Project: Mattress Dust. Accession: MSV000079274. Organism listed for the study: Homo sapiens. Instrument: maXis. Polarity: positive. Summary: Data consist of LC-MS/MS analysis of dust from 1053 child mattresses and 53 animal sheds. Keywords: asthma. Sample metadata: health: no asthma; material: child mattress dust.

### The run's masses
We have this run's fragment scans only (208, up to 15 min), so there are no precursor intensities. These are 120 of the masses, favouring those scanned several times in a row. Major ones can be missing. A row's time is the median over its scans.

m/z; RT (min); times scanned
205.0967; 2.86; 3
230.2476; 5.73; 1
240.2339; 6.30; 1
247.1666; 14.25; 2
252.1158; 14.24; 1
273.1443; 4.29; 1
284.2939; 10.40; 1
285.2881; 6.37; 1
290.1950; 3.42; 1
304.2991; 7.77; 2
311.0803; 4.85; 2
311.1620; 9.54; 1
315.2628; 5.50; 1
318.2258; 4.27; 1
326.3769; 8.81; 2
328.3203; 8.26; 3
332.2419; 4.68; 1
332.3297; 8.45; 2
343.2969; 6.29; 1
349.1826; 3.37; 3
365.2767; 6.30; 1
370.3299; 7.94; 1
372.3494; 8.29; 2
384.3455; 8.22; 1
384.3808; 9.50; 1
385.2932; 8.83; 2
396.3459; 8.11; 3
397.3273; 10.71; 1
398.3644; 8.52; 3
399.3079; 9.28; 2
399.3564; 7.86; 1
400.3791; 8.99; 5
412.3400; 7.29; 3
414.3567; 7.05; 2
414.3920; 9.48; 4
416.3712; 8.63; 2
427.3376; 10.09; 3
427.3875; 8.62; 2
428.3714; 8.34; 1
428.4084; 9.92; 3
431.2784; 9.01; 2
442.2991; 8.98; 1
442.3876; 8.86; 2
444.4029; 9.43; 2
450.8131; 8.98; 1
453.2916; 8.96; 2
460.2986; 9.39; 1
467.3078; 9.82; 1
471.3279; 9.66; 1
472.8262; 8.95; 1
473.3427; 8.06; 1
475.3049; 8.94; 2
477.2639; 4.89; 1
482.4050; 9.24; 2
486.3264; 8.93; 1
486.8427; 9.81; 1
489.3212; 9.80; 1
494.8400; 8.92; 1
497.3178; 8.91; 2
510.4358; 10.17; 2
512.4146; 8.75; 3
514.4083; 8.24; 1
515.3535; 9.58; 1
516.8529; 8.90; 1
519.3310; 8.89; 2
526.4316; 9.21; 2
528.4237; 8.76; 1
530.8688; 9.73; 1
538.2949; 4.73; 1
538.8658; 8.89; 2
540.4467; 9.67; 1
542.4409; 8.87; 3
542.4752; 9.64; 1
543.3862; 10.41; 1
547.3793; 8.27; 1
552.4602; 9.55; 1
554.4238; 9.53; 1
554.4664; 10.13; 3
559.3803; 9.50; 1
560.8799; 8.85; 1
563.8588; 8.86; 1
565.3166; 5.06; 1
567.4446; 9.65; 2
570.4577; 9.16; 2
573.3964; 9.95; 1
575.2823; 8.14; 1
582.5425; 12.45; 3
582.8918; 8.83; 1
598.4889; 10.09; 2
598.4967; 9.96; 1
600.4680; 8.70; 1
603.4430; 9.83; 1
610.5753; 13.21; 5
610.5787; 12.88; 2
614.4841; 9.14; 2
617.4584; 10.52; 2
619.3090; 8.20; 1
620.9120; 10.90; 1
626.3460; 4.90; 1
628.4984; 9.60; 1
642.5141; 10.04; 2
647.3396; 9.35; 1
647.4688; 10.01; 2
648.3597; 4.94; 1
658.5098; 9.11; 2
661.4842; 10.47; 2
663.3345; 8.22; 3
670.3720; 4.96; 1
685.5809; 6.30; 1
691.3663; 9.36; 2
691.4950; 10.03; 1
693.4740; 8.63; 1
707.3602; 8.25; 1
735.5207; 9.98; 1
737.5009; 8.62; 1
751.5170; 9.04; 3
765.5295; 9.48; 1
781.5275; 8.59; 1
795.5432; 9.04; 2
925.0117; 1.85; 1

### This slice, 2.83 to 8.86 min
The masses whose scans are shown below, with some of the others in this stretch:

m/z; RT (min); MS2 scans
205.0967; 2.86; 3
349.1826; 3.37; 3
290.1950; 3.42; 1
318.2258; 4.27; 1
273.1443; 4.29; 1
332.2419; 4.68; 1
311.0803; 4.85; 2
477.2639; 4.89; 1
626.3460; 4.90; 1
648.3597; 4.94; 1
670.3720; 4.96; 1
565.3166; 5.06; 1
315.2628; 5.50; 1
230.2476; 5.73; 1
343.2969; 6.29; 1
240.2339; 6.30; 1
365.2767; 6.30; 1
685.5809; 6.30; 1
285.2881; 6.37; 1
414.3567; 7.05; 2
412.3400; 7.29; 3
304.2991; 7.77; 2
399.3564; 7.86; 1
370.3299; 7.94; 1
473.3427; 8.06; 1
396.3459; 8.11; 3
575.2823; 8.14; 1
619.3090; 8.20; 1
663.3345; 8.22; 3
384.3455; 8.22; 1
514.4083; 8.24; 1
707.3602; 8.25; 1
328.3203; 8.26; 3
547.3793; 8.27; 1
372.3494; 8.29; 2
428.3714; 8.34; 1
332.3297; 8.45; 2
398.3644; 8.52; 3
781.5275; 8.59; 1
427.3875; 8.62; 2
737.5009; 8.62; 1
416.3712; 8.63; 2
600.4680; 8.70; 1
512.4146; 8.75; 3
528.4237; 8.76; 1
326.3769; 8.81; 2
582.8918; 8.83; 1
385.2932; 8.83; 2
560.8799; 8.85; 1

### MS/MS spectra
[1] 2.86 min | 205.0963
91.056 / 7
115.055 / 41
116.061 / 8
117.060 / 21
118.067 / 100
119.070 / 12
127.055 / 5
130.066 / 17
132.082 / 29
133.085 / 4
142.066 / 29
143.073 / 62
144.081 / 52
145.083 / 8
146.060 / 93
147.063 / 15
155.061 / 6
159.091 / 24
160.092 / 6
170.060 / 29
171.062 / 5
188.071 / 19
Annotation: Tryptophan, C11H12N2O2, [M+H]+, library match (level 2). SMILES NC(Cc1c[nH]c2ccccc12)C(=O)O. Class: Indoles and derivatives.
Annotated peaks: 188.071: C11H10NO2+ (NH3 lost); 170.060: C11H8NO+ (H2O + NH3 lost); 159.091: C10H11N2+ tryptophan immonium; 146.060: C9H8NO+ (C2H5NO lost); 144.081: C10H10N+ (CH3NO2 lost); 142.066: C10H8N+ (CH5NO2 lost); 132.082: C9H10N+ (*Cc1c[nH]c2ccccc12); 130.066: C9H8N+ indolylmethyl (quinolinium); 127.055: C10H7+ (CH6N2O2 lost); 118.067: C8H8N+ (*c1c[nH]c2ccccc12); 115.055: C9H7+ (C2H6N2O2 lost)

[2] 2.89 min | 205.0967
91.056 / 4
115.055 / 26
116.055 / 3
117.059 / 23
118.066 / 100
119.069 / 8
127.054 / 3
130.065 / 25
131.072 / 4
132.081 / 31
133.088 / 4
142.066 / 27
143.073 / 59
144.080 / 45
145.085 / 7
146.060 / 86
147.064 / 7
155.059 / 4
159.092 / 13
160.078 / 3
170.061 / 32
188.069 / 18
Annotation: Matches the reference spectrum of Tryptophan. Formula C11H12N2O2, ion [M+H]+, structure NC(Cc1c[nH]c2ccccc12)C(=O)O. Belongs to Indoles and derivatives.
Annotated peaks: 188.069: C11H10NO2+ (NH3 lost); 170.061: C11H8NO+ (H2O + NH3 lost); 159.092: C10H11N2+ tryptophan immonium; 146.060: C9H8NO+ (C2H5NO lost); 144.080: C10H10N+ (CH3NO2 lost); 142.066: C10H8N+ (CH5NO2 lost); 132.081: C9H10N+ (*Cc1c[nH]c2ccccc12); 130.065: C9H8N+ indolylmethyl (quinolinium); 127.054: C10H7+ (CH6N2O2 lost); 118.066: C8H8N+ (*c1c[nH]c2ccccc12); 115.055: C9H7+ (C2H6N2O2 lost); 91.056: C7H7+

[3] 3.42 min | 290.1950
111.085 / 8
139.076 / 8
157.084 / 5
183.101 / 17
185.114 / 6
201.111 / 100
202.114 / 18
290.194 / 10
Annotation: Ion formula probably C14H28NO5+. (p = 0.81).
Annotated peaks: 290.194: C14H28NO5+ precursor; 201.111: C10H17O4+ (C4H11NO lost); 157.084: C8H13O3+; 139.076: C8H11O2+

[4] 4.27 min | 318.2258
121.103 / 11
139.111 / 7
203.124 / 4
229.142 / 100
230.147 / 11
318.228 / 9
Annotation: Fragments with one fitting formula: 121.103 C9H13+. Ranked ion formulas (unconfirmed): C16H32NO5+, score 0.44. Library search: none.

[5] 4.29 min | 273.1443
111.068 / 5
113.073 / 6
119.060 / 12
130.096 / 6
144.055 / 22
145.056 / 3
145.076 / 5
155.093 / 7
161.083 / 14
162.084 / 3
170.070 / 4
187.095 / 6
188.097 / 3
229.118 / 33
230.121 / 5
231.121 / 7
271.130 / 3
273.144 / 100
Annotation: Likely 6-morpholin-4-yl-2-N-phenyl-1,3,5-triazine-2,4-diamine, Nc1nc(Nc2ccccc2)nc(N2CCOCC2)n1 (C13H16N6O, [M+H]+). (p = 0.74). Class: Triazines.
Annotated peaks: 273.144: C13H17N6O+ precursor; 229.118: C11H13N6+ (C2H4O lost); 187.095: C10H11N4+ (C3H6N2O lost); 170.070: C10H8N3+; 161.083: C8H9N4+; 155.093: C6H11N4O+; 145.076: C9H9N2+; 144.055: C8H6N3+; 130.096: C5H12N3O+; 119.060: C7H7N2+; 113.073: C5H9N2O+
Possible structures for C13H16N6O [M+H]+ (probability): 0.74 6-morpholin-4-yl-2-N-phenyl-1,3,5-triazine-2,4-diamine, Nc1nc(Nc2ccccc2)nc(N2CCOCC2)n1; 0.26 something else

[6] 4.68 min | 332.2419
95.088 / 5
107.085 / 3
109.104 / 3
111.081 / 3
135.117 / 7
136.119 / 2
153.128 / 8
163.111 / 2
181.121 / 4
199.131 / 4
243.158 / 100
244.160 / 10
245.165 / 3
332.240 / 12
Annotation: Ion C17H34NO5+, likely [M]+ of C17H34NO5; structure open. (p = 0.72).
Annotated peaks: 332.240: C17H34NO5+ precursor; 243.158: C13H23O4+ (C4H11NO lost); 181.121: C11H17O2+; 153.128: C10H17O+; 135.117: C10H15+
Possible structures for C17H34NO5 [M]+ (probability): 0.16 C[N+](C)(CCO)CCOC(=O)CCCCCCCCCC(=O)O (in silico); 0.84 something else

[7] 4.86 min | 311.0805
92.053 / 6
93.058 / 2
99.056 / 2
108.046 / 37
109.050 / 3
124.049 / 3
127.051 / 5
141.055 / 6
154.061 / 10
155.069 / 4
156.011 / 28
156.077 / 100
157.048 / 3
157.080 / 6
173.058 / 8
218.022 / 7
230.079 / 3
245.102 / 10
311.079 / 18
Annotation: Likely Sulfadimethoxine, COc1cc(NS(=O)(=O)c2ccc(N)cc2)nc(OC)n1 (C12H14N4O4S, [M+H]+). (p = 0.78). Class: Benzene and substituted derivatives.
Annotated peaks: 311.079: C12H15N4O4S+ precursor; 245.102: C12H13N4O2+ (H2O2S lost); 218.022: C6H8N3O4S+ (*S(=O)(=O)Nc1cc(OC)nc(OC)n1); 156.077: C6H10N3O2+ (*Nc1cc(OC)nc(OC)n1); 156.011: C6H6NO2S+ (*S(=O)(=O)c1ccc(N)cc1); 155.069: C8H11O3+; 154.061: C6H8N3O2+ (*Nc1cc(OC)nc(OC)n1); 141.055: C7H9O3+; 127.051: C5H7N2O2+; 92.053: C3H10NS+
Possible structures for C12H14N4O4S [M+H]+ (probability): 0.78 Sulfadimethoxine, COc1cc(NS(=O)(=O)c2ccc(N)cc2)nc(OC)n1; 0.09 sulphamoprine, COc1cc(OC)nc(NS(=O)(=O)c2ccc(N)cc2)n1; 0.05 Sulfadoxine, COc1ncnc(NS(=O)(=O)c2ccc(N)cc2)c1OC; 0.08 something else

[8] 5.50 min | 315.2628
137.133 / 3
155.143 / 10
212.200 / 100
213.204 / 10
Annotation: [M+H]+ of C17H34N2O3; best candidate, uncertain: 2-[3-(decanoylamino)propyl-dimethylazaniumyl]acetate, CCCCCCCCCC(=O)NCCC[N+](C)(C)CC(=O)[O-]. (p = 0.54).
Annotated peaks: 212.200: C13H26NO+; 155.143: C10H19O+
Possible structures for C17H34N2O3 [M+H]+ (probability): 0.54 2-[3-(decanoylamino)propyl-dimethylazaniumyl]acetate, CCCCCCCCCC(=O)NCCC[N+](C)(C)CC(=O)[O-]; 0.46 something else

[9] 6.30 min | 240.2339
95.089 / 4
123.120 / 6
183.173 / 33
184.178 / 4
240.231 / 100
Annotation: Ion formula probably C15H30NO+. This scan alone may not settle the call. (p = 0.89).
Annotated peaks: 240.231: C15H30NO+ precursor; 183.173: C12H23O+ (C3H7N lost)

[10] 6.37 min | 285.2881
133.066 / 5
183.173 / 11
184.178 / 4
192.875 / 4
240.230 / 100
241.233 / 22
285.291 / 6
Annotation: [M+H]+ of C17H36N2O; a weak lead is N-[3-(Dimethylamino)propyl]dodecanamide, CCCCCCCCCCCC(=O)NCCCN(C)C or something close to it. (p = 0.67).
Annotated peaks: 285.291: C17H37N2O+ precursor; 240.230: C15H30NO+ (C2H7N lost); 183.173: C12H23O+

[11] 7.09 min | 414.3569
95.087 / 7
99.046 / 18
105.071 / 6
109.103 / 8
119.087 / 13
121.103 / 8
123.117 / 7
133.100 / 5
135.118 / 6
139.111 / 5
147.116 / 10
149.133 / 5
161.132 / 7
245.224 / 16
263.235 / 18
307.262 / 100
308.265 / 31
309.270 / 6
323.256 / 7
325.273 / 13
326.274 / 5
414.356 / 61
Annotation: Ion formula probably C24H48NO4+. Some main peaks are unassigned, so the spectrum may be mixed.

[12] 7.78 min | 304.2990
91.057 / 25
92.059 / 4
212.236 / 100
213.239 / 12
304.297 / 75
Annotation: Benzododecinium, CCCCCCCCCCCC[N+](C)(C)Cc1ccccc1 or a close isomer (C21H38N, [M]+). (p = 0.97). Class: Benzene and substituted derivatives.
Annotated peaks: 304.297: C21H38N+ precursor; 212.236: C14H30N+ (C7H8 lost)

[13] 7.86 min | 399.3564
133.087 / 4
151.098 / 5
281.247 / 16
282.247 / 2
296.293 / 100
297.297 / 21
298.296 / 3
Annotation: Likely pendecamaine, CCCCCCCCCCCCCCCC(=O)NCCC[N+](C)(C)CC(=O)[O-] or a close isomer (C23H46N2O3, [M+H]+). (p = 0.79). Class: Carboxylic acids and derivatives.
Annotated peaks: 296.293: C19H38NO+; 281.247: C18H33O2+

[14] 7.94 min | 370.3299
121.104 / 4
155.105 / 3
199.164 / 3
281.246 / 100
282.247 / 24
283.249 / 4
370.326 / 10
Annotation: Ion C22H44NO3+, likely [M]+ of C22H44NO3; structure open. (p = 0.79).
Annotated peaks: 281.246: C18H33O2+ (C4H11NO lost)
Possible structures for C22H44NO3 [M]+ (probability): 0.19 CCCCCCC=CCCCCCCCC(=O)OCC[N+](C)(C)CCO (in silico); 0.81 something else

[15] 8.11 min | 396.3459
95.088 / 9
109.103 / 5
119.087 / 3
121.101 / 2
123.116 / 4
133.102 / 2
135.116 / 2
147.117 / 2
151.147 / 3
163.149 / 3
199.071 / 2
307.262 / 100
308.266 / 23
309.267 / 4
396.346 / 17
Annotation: Ion formula probably C24H46NO3+. (p = 0.63).
Annotated peaks: 396.346: C24H46NO3+ precursor; 307.262: C20H35O2+ (C4H11NO lost); 123.116: C9H15+; 109.103: C8H13+
Possible structures for C24H46NO3 [M]+ (probability): 0.16 CCCCCC=CCC=CCCCCCCCC(=O)OCC[N+](C)(C)CCO (in silico); 0.84 something else

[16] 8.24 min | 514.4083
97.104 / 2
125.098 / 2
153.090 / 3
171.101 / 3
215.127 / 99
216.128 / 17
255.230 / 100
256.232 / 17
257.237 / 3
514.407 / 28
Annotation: Ion formula probably C29H56NO6+. (p = 0.74).
Annotated peaks: 514.407: C29H56NO6+ precursor; 255.230: C16H31O2+; 215.127: C11H19O4+

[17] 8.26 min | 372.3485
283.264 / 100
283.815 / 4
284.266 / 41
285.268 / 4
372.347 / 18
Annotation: [M]+ of C22H46NO3; a weak lead is 2-hexadecanoyloxyethyl-(2-hydroxyethyl)-dimethylazanium, CCCCCCCCCCCCCCCC(=O)OCC[N+](C)(C)CCO or something close to it. (p = 0.63). Class: Organonitrogen compounds.
Annotated peaks: 372.347: C22H46NO3+ precursor; 283.264: C18H35O2+ (C4H11NO lost)

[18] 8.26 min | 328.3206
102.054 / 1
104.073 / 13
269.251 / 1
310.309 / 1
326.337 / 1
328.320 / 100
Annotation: Ion formula probably C20H42NO2+.

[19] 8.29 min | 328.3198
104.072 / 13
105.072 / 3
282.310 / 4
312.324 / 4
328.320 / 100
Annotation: Composition C20H42NO2+; not identified further. (p = 0.96).
Annotated peaks: 328.320: C20H42NO2+ precursor; 104.072: C4H10NO2+

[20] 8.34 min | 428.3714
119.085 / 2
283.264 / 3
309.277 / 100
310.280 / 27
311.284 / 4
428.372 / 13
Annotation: [M]+ of C25H50NO4; a weak lead is CCCCCCCCC=CCCCCCCCC(=O)OCC[N+](C)(CCO)CCO or something close to it. (p = 0.59).
Annotated peaks: 428.372: C25H50NO4+ precursor; 309.277: C20H37O2+

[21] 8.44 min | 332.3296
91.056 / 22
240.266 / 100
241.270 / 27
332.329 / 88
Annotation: [M]+ of C23H42N; a weak lead is dodecyl-[(4-ethylphenyl)methyl]-dimethylazanium, CCCCCCCCCCCC[N+](C)(C)Cc1ccc(CC)cc1 or something close to it. This scan alone may not settle the call. (p = 0.54).
Annotated peaks: 332.329: C23H42N+ precursor; 240.266: C16H34N+ (C7H8 lost)

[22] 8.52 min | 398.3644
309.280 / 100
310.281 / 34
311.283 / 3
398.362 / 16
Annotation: [M]+ of C24H48NO3; a weak lead is CCCCCCCCC=CCCCCCCCC(=O)OCC[N+](C)(C)CCO or something close to it. (p = 0.58). Class: Fatty Acyls.
Annotated peaks: 398.362: C24H48NO3+ precursor; 309.280: C20H37O2+ (C4H11NO lost)

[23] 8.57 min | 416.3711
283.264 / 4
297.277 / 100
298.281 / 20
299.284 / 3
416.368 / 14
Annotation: Ion formula probably C24H50NO4+. (p = 0.75).
Annotated peaks: 297.277: C19H37O2+
Possible structures for C24H50NO4 [M]+ (probability): 0.11 CCCCCCCCCCCCCCCCC(=O)OCC[N+](C)(CCO)CCO (in silico); 0.89 something else

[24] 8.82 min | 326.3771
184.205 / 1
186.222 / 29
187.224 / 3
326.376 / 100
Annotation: Didecyl-dimethylammonium, CCCCCCCCCC[N+](C)(C)CCCCCCCCCC or a close isomer (C22H48N, [M]+). (p = 0.96). Class: Organonitrogen compounds.
Annotated peaks: 326.376: C22H48N+ precursor; 186.222: C12H28N+; 184.205: C12H26N+

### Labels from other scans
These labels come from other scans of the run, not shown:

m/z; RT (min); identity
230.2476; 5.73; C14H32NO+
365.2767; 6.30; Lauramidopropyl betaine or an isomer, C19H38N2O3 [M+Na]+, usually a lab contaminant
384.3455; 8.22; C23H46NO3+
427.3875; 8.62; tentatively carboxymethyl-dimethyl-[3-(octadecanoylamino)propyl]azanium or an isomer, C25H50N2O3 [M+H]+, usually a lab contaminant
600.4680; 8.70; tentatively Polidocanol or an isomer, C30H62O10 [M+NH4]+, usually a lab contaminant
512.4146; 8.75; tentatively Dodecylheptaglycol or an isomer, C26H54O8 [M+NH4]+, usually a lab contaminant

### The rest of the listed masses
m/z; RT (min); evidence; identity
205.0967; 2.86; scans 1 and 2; putatively Tryptophan, C11H12N2O2 [M+H]+
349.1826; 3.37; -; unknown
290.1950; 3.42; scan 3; tentatively C14H28NO5+
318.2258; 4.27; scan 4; unknown
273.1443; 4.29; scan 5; likely 6-morpholin-4-yl-2-N-phenyl-1,3,5-triazine-2,4-diamine, C13H16N6O [M+H]+
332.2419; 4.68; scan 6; probably C17H34NO5 [M]+
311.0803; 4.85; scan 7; likely Sulfadimethoxine, C12H14N4O4S [M+H]+, often an added standard
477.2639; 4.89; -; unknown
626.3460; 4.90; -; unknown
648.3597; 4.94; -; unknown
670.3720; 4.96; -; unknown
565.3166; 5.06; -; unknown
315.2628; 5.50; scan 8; tentatively 2-[3-(decanoylamino)propyl-dimethylazaniumyl]acetate, C17H34N2O3 [M+H]+, usually a lab contaminant
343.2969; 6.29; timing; probably [M+H]+ of the molecule that gives 365.2767 (Lauramidopropyl betaine or an isomer), usually a lab contaminant
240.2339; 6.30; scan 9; tentatively C15H30NO+
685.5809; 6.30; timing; probably [2M+H]+ of the molecule that gives 365.2767 (Lauramidopropyl betaine or an isomer), usually a lab contaminant
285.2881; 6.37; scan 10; tentatively N-[3-(Dimethylamino)propyl]dodecanamide or an isomer, C17H36N2O [M+H]+, usually a lab contaminant
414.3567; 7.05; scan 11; tentatively C24H48NO4+ (the spectrum may be mixed)
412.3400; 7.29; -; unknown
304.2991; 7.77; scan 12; Benzododecinium or an isomer, C21H38N [M]+, usually a lab contaminant
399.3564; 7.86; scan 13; likely pendecamaine or an isomer, C23H46N2O3 [M+H]+, usually a lab contaminant
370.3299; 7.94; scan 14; probably C22H44NO3 [M]+
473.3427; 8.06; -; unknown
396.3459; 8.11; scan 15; tentatively C24H46NO3+
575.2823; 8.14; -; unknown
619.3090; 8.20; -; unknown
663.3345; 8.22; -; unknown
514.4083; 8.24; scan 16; tentatively C29H56NO6+
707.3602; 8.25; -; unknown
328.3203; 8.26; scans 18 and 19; tentatively C20H42NO2+
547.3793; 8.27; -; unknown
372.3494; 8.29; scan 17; tentatively 2-hexadecanoyloxyethyl-(2-hydroxyethyl)-dimethylazanium or an isomer, C22H46NO3 [M]+
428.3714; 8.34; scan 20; tentatively CCCCCCCCC=CCCCCCCCC(=O)OCC[N+](C)(CCO)CCO or an isomer, C25H50NO4 [M]+, usually a lab contaminant
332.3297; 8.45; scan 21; tentatively dodecyl-[(4-ethylphenyl)methyl]-dimethylazanium or an isomer, C23H42N [M]+, usually a lab contaminant
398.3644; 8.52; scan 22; tentatively CCCCCCCCC=CCCCCCCCC(=O)OCC[N+](C)(C)CCO or an isomer, C24H48NO3 [M]+, usually a lab contaminant
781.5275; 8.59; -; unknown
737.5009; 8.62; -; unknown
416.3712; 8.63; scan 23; tentatively C24H50NO4+
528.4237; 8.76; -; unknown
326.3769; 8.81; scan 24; Didecyl-dimethylammonium or an isomer, C22H48N [M]+, usually a lab contaminant
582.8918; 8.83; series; probably an ethoxylated polymer, one of a series with steps of C2H4O
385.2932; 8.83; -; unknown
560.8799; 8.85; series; probably an ethoxylated polymer, one of a series with steps of C2H4O

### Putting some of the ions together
- At 6.30 min, 3 masses probably come from one molecule, Lauramidopropyl betaine or an isomer (C19H38N2O3), usually a lab contaminant: 365.2767 [M+Na]+, 343.2969 [M+H]+ and 685.5809 [2M+H]+.